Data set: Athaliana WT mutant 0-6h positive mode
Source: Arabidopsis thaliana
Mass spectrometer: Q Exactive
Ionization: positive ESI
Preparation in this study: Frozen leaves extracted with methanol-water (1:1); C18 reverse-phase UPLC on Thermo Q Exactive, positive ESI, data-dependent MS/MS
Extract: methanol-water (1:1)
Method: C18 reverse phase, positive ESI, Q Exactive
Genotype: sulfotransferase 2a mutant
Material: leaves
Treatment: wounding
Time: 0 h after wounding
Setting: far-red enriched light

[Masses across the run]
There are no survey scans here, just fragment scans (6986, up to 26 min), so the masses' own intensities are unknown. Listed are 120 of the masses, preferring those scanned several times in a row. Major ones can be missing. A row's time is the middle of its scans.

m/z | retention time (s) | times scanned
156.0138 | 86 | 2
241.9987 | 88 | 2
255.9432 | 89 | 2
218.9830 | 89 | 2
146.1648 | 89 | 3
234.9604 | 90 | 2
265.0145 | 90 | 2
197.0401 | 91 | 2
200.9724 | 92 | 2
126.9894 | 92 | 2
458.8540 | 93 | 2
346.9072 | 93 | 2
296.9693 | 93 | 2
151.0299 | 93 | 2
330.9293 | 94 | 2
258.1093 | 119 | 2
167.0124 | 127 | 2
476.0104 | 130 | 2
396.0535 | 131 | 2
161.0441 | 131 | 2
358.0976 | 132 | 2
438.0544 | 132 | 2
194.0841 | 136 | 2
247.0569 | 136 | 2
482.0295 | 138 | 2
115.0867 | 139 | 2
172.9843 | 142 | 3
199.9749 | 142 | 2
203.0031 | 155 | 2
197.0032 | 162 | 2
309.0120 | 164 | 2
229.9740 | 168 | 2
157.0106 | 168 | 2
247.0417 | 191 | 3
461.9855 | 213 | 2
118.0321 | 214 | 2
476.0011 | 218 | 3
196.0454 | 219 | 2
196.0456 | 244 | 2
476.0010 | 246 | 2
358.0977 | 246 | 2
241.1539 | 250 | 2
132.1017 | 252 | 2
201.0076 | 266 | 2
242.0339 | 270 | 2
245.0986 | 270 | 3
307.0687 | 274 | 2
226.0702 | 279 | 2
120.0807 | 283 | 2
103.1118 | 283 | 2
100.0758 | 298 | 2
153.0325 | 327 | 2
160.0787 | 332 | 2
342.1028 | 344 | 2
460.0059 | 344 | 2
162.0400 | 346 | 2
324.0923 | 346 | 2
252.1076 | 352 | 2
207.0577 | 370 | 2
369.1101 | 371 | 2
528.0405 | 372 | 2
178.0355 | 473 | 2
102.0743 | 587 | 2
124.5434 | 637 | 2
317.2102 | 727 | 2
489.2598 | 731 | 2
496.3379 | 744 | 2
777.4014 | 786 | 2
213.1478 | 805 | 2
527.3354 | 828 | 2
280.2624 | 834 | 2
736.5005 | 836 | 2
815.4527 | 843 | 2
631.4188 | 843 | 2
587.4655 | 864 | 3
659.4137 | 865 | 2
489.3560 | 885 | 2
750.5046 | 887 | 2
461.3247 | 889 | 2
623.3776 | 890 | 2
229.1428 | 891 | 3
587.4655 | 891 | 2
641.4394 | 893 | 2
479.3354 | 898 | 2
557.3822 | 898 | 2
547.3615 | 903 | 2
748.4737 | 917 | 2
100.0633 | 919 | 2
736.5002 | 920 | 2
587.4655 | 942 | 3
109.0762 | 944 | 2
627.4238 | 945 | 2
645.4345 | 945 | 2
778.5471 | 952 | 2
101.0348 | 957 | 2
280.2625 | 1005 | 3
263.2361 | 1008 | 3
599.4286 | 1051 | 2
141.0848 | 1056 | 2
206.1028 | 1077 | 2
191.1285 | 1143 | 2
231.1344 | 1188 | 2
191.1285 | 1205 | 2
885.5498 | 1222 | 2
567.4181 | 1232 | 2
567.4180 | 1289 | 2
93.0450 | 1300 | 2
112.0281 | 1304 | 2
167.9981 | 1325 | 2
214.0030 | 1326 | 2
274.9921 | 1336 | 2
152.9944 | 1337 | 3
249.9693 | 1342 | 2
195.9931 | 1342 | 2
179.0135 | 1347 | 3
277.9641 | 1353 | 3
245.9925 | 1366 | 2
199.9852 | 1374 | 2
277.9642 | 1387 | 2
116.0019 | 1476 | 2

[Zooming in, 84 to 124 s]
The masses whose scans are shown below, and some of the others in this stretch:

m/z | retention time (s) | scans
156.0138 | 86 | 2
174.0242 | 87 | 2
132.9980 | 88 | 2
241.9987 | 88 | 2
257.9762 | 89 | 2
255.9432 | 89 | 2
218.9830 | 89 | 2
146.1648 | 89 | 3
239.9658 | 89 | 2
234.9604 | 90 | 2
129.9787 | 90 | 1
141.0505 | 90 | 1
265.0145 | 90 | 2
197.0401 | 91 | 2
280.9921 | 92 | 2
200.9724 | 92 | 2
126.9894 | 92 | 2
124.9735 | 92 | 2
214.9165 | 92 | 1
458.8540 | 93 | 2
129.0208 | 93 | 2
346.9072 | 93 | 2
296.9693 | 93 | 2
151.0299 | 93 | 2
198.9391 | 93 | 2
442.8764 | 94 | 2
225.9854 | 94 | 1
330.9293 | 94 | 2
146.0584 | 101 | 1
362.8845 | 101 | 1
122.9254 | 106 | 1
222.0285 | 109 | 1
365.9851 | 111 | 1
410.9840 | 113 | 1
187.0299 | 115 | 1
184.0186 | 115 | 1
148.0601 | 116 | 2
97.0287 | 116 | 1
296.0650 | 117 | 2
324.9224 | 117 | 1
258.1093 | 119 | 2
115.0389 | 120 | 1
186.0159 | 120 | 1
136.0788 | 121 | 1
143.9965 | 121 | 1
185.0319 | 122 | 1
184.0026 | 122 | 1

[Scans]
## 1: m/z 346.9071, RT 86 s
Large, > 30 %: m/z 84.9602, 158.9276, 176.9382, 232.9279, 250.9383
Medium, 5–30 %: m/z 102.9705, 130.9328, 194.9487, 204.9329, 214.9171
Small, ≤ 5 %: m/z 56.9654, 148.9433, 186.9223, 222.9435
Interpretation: Likely inorganic or metal-containing ion.

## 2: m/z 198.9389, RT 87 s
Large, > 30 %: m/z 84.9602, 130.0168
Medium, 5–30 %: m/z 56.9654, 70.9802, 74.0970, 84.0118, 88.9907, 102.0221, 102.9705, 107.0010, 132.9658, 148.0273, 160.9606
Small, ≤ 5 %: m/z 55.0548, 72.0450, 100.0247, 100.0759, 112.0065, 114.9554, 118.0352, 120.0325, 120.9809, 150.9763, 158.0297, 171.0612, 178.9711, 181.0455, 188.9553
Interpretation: Probably not a sample metabolite as such: calcium adduct ion, CaCH3O9+.

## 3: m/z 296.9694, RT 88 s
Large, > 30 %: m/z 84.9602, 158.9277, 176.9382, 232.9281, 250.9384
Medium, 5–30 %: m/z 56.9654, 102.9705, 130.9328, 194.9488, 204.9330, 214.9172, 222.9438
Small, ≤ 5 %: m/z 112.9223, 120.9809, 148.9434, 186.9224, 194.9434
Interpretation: Likely inorganic or metal-containing ion.

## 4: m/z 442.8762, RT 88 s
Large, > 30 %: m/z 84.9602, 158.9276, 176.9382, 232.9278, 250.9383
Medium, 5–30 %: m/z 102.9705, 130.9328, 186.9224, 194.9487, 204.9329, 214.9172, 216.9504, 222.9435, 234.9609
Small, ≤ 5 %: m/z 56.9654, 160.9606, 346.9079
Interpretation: Likely inorganic or metal-containing ion.

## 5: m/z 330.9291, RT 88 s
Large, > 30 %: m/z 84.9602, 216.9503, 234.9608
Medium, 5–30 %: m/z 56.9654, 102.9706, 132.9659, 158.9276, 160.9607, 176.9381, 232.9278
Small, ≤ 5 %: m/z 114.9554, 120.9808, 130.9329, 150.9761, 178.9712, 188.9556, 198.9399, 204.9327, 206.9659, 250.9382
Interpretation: Likely inorganic or metal-containing ion.

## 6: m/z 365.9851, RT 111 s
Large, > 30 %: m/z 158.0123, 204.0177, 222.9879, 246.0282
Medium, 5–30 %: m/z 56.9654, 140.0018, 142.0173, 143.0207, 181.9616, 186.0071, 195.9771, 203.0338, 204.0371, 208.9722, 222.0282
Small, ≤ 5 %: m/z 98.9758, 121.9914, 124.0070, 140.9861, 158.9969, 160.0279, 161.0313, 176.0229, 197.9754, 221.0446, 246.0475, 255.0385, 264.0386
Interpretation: Probably not a sample metabolite as such: calcium adduct ion, CaC17H10O5S+.

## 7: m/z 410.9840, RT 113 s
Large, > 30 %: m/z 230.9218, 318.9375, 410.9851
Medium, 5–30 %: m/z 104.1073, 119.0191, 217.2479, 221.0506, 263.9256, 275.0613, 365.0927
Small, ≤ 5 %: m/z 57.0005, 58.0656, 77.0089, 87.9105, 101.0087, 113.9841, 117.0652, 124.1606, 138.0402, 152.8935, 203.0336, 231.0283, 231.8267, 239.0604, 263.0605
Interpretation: Likely inorganic or metal-containing ion.

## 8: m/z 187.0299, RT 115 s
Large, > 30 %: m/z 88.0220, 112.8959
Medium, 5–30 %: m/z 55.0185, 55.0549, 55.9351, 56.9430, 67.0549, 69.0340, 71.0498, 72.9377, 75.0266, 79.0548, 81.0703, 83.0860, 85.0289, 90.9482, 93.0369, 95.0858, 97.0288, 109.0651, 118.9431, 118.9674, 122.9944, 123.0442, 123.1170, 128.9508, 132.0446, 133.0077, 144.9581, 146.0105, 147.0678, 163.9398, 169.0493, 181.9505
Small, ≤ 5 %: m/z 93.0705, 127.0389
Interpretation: Fragments with one fitting formula: 123.0442 C7H7O2+, 109.0651 C7H9O+. No formula scored well. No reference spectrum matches.

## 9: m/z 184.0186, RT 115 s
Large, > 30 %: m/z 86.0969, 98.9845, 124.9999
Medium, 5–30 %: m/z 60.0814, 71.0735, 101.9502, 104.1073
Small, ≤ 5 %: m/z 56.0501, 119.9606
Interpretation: Tentative composition C6H11KNOS+. This ion alone may not settle the call. Some main peaks are unassigned, so the spectrum may be mixed.

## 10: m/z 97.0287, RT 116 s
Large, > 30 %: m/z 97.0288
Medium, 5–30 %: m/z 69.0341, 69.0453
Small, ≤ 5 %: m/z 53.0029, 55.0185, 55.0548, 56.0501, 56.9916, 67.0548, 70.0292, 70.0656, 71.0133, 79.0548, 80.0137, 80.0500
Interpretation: Likely formula C5H4O2 ([M+H]+, ion C5H5O2+).
Fragment ions: m/z 53.0029 C3HO+ | m/z 69.0341 C4H5O+ | m/z 71.0133 C3H3O2+ | m/z 97.0288 C5H5O2+ (precursor)
Possible structures for C5H4O2 [M+H]+ (probability): 10% 4-Pyrone, O=c1ccocc1 | 4% 4-Cyclopentene-1,3-dione, O=C1C=CC(=O)C1 | 4% 2-Pyrone, O=c1cccco1 | 3% C#CC(=O)C=CO (in silico) | 79% none of these

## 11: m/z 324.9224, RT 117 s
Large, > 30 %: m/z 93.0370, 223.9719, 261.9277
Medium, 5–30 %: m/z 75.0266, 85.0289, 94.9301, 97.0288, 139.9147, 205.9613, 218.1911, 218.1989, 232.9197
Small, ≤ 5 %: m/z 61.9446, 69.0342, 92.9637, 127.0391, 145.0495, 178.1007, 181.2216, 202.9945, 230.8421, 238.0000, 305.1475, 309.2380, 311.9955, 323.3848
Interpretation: Likely inorganic or metal-containing ion.

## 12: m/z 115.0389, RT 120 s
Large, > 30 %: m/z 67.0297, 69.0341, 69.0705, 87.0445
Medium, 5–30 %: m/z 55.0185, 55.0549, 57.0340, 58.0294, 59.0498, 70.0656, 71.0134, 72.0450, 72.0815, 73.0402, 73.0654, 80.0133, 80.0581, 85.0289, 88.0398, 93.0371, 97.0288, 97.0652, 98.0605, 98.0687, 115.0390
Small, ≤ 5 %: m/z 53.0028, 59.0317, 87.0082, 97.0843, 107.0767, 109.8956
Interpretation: Losses from the precursor: H2O to 97.0288, CO to 87.0445, CH2O2 to 69.0341, C2H4O2 to 55.0185. Fragments with one fitting formula: 97.0288 C5H5O2+, 87.0445 C4H7O2+, 85.0289 C4H5O2+, 73.0402 C2H5N2O+, 71.0134 C3H3O2+, 69.0341 C4H5O+, 67.0297 C3H3N2+, 59.0498 C3H7O+, 58.0294 C2H4NO+, 57.0340 C3H5O+, 55.0549 C4H7+, 55.0185 C3H3O+. No formula scored well. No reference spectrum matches.

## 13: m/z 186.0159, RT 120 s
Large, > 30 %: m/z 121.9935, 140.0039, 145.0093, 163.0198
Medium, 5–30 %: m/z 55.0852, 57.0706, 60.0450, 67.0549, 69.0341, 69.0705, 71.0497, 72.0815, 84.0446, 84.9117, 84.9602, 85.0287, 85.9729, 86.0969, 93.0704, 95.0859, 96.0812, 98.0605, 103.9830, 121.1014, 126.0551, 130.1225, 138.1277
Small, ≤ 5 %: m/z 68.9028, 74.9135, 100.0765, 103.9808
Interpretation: Composition C5H9KNO4+; not identified further. This ion alone may not settle the call. Some main peaks are unassigned, so the spectrum may be mixed.

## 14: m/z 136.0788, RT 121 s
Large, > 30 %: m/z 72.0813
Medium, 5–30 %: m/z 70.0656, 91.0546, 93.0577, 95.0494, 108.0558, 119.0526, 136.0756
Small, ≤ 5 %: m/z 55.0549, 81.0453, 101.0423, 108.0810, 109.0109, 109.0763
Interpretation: Tentative composition C5H14NOS+. The call may need more than this one scan.
Fragment ions: m/z 55.0549 C4H7+ | m/z 70.0656 C4H8N+ | m/z 72.0813 C4H10N+ | m/z 101.0423 C5H9S+ | m/z 119.0526 C5H11OS+
Possible structures for C5H13NOS [M+H]+ (probability): 22% 4-methylsulfinylbutan-1-amine, CS(=O)CCCCN | 78% none of these

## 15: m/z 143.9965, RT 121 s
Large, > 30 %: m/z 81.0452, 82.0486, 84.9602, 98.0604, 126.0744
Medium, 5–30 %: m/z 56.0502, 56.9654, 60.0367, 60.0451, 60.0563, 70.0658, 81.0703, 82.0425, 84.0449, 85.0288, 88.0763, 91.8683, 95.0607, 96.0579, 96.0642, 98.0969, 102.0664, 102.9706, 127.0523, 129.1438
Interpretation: Likely inorganic or metal-containing ion. A better scan would help confirm this.

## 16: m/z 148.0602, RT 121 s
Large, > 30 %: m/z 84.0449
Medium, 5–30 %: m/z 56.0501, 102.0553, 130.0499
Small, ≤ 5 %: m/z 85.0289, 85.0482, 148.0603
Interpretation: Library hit: glutamic acid; C5H9NO4; [M+H]+; NC(CCC(=O)O)C(=O)O. Regioisomers cannot be ruled out by MS2. Belongs to Carboxylic acids and derivatives.
Fragment ions: m/z 56.0501 C3H6N+ | m/z 84.0449 C4H6NO+ | m/z 85.0289 C4H5O2+ | m/z 102.0553 C4H8NO2+ | m/z 130.0499 C5H8NO3+ | m/z 148.0603 C5H10NO4+ (precursor)

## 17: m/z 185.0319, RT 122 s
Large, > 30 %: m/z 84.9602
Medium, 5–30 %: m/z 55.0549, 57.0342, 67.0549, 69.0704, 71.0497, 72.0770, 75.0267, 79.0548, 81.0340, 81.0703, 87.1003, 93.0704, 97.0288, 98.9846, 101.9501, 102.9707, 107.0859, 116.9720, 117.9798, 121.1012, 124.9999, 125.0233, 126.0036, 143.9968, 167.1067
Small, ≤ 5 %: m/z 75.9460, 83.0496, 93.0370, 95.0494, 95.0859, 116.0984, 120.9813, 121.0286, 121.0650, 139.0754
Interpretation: Fragments with one fitting formula: 81.0340 C5H5O+. No formula scored well. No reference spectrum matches.

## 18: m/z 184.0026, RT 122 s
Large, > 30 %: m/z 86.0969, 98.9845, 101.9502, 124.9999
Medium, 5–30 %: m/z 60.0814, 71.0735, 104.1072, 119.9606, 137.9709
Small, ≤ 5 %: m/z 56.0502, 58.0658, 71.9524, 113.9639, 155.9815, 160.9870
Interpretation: Likely inorganic or metal-containing ion. A better scan would help confirm this.

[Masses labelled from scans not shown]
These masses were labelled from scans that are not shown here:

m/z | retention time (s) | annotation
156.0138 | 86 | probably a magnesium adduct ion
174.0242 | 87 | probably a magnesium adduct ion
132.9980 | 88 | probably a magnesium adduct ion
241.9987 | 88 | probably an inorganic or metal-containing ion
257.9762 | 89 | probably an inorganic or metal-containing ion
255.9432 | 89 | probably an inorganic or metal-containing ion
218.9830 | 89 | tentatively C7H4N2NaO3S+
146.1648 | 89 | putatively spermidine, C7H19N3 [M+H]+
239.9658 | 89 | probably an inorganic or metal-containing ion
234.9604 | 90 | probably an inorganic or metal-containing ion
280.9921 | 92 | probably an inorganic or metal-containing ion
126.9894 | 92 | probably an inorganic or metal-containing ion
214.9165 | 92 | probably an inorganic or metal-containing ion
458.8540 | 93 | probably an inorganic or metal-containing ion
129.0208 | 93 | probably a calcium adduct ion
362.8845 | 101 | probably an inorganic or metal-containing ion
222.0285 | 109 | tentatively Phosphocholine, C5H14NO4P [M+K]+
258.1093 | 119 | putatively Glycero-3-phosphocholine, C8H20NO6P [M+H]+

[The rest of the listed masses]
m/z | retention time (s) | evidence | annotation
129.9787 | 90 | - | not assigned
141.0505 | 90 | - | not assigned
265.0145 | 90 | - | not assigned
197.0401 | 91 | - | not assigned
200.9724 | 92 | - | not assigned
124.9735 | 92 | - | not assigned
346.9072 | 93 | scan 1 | probably an inorganic or metal-containing ion
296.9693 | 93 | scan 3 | probably an inorganic or metal-containing ion
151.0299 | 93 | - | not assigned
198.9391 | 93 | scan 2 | probably a calcium adduct ion
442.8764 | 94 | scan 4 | probably an inorganic or metal-containing ion
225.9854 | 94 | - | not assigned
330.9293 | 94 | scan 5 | probably an inorganic or metal-containing ion
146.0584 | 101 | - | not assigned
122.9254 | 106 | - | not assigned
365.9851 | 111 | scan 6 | probably a calcium adduct ion
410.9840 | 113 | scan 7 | probably an inorganic or metal-containing ion
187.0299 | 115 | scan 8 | not assigned
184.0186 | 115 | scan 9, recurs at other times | tentatively C6H11KNOS+ (the spectrum may be mixed) (perhaps background, or a peak's tail)
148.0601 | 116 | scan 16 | putatively glutamic acid, C5H9NO4 [M+H]+
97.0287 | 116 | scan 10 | probably C5H4O2 [M+H]+
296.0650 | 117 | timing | probably [M+K]+ of the molecule that gives 258.1093 (putatively Glycero-3-phosphocholine)
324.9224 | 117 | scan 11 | probably an inorganic or metal-containing ion
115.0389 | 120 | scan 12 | not assigned
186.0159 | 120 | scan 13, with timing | probably [M+K]+ of the molecule that gives 148.0601 (putatively glutamic acid)
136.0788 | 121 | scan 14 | tentatively C5H14NOS+
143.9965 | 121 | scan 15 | probably an inorganic or metal-containing ion
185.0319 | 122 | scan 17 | not assigned
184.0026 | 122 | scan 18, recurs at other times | probably an inorganic or metal-containing ion (perhaps background, or a peak's tail)

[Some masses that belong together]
- At 116 s, 2 masses probably come from one molecule, putatively glutamic acid (C5H9NO4): 148.0601 [M+H]+ and 186.0159 [M+K]+.
- At 119 s, 2 masses probably come from one molecule, putatively Glycero-3-phosphocholine (C8H20NO6P): 258.1093 [M+H]+ and 296.0650 [M+K]+.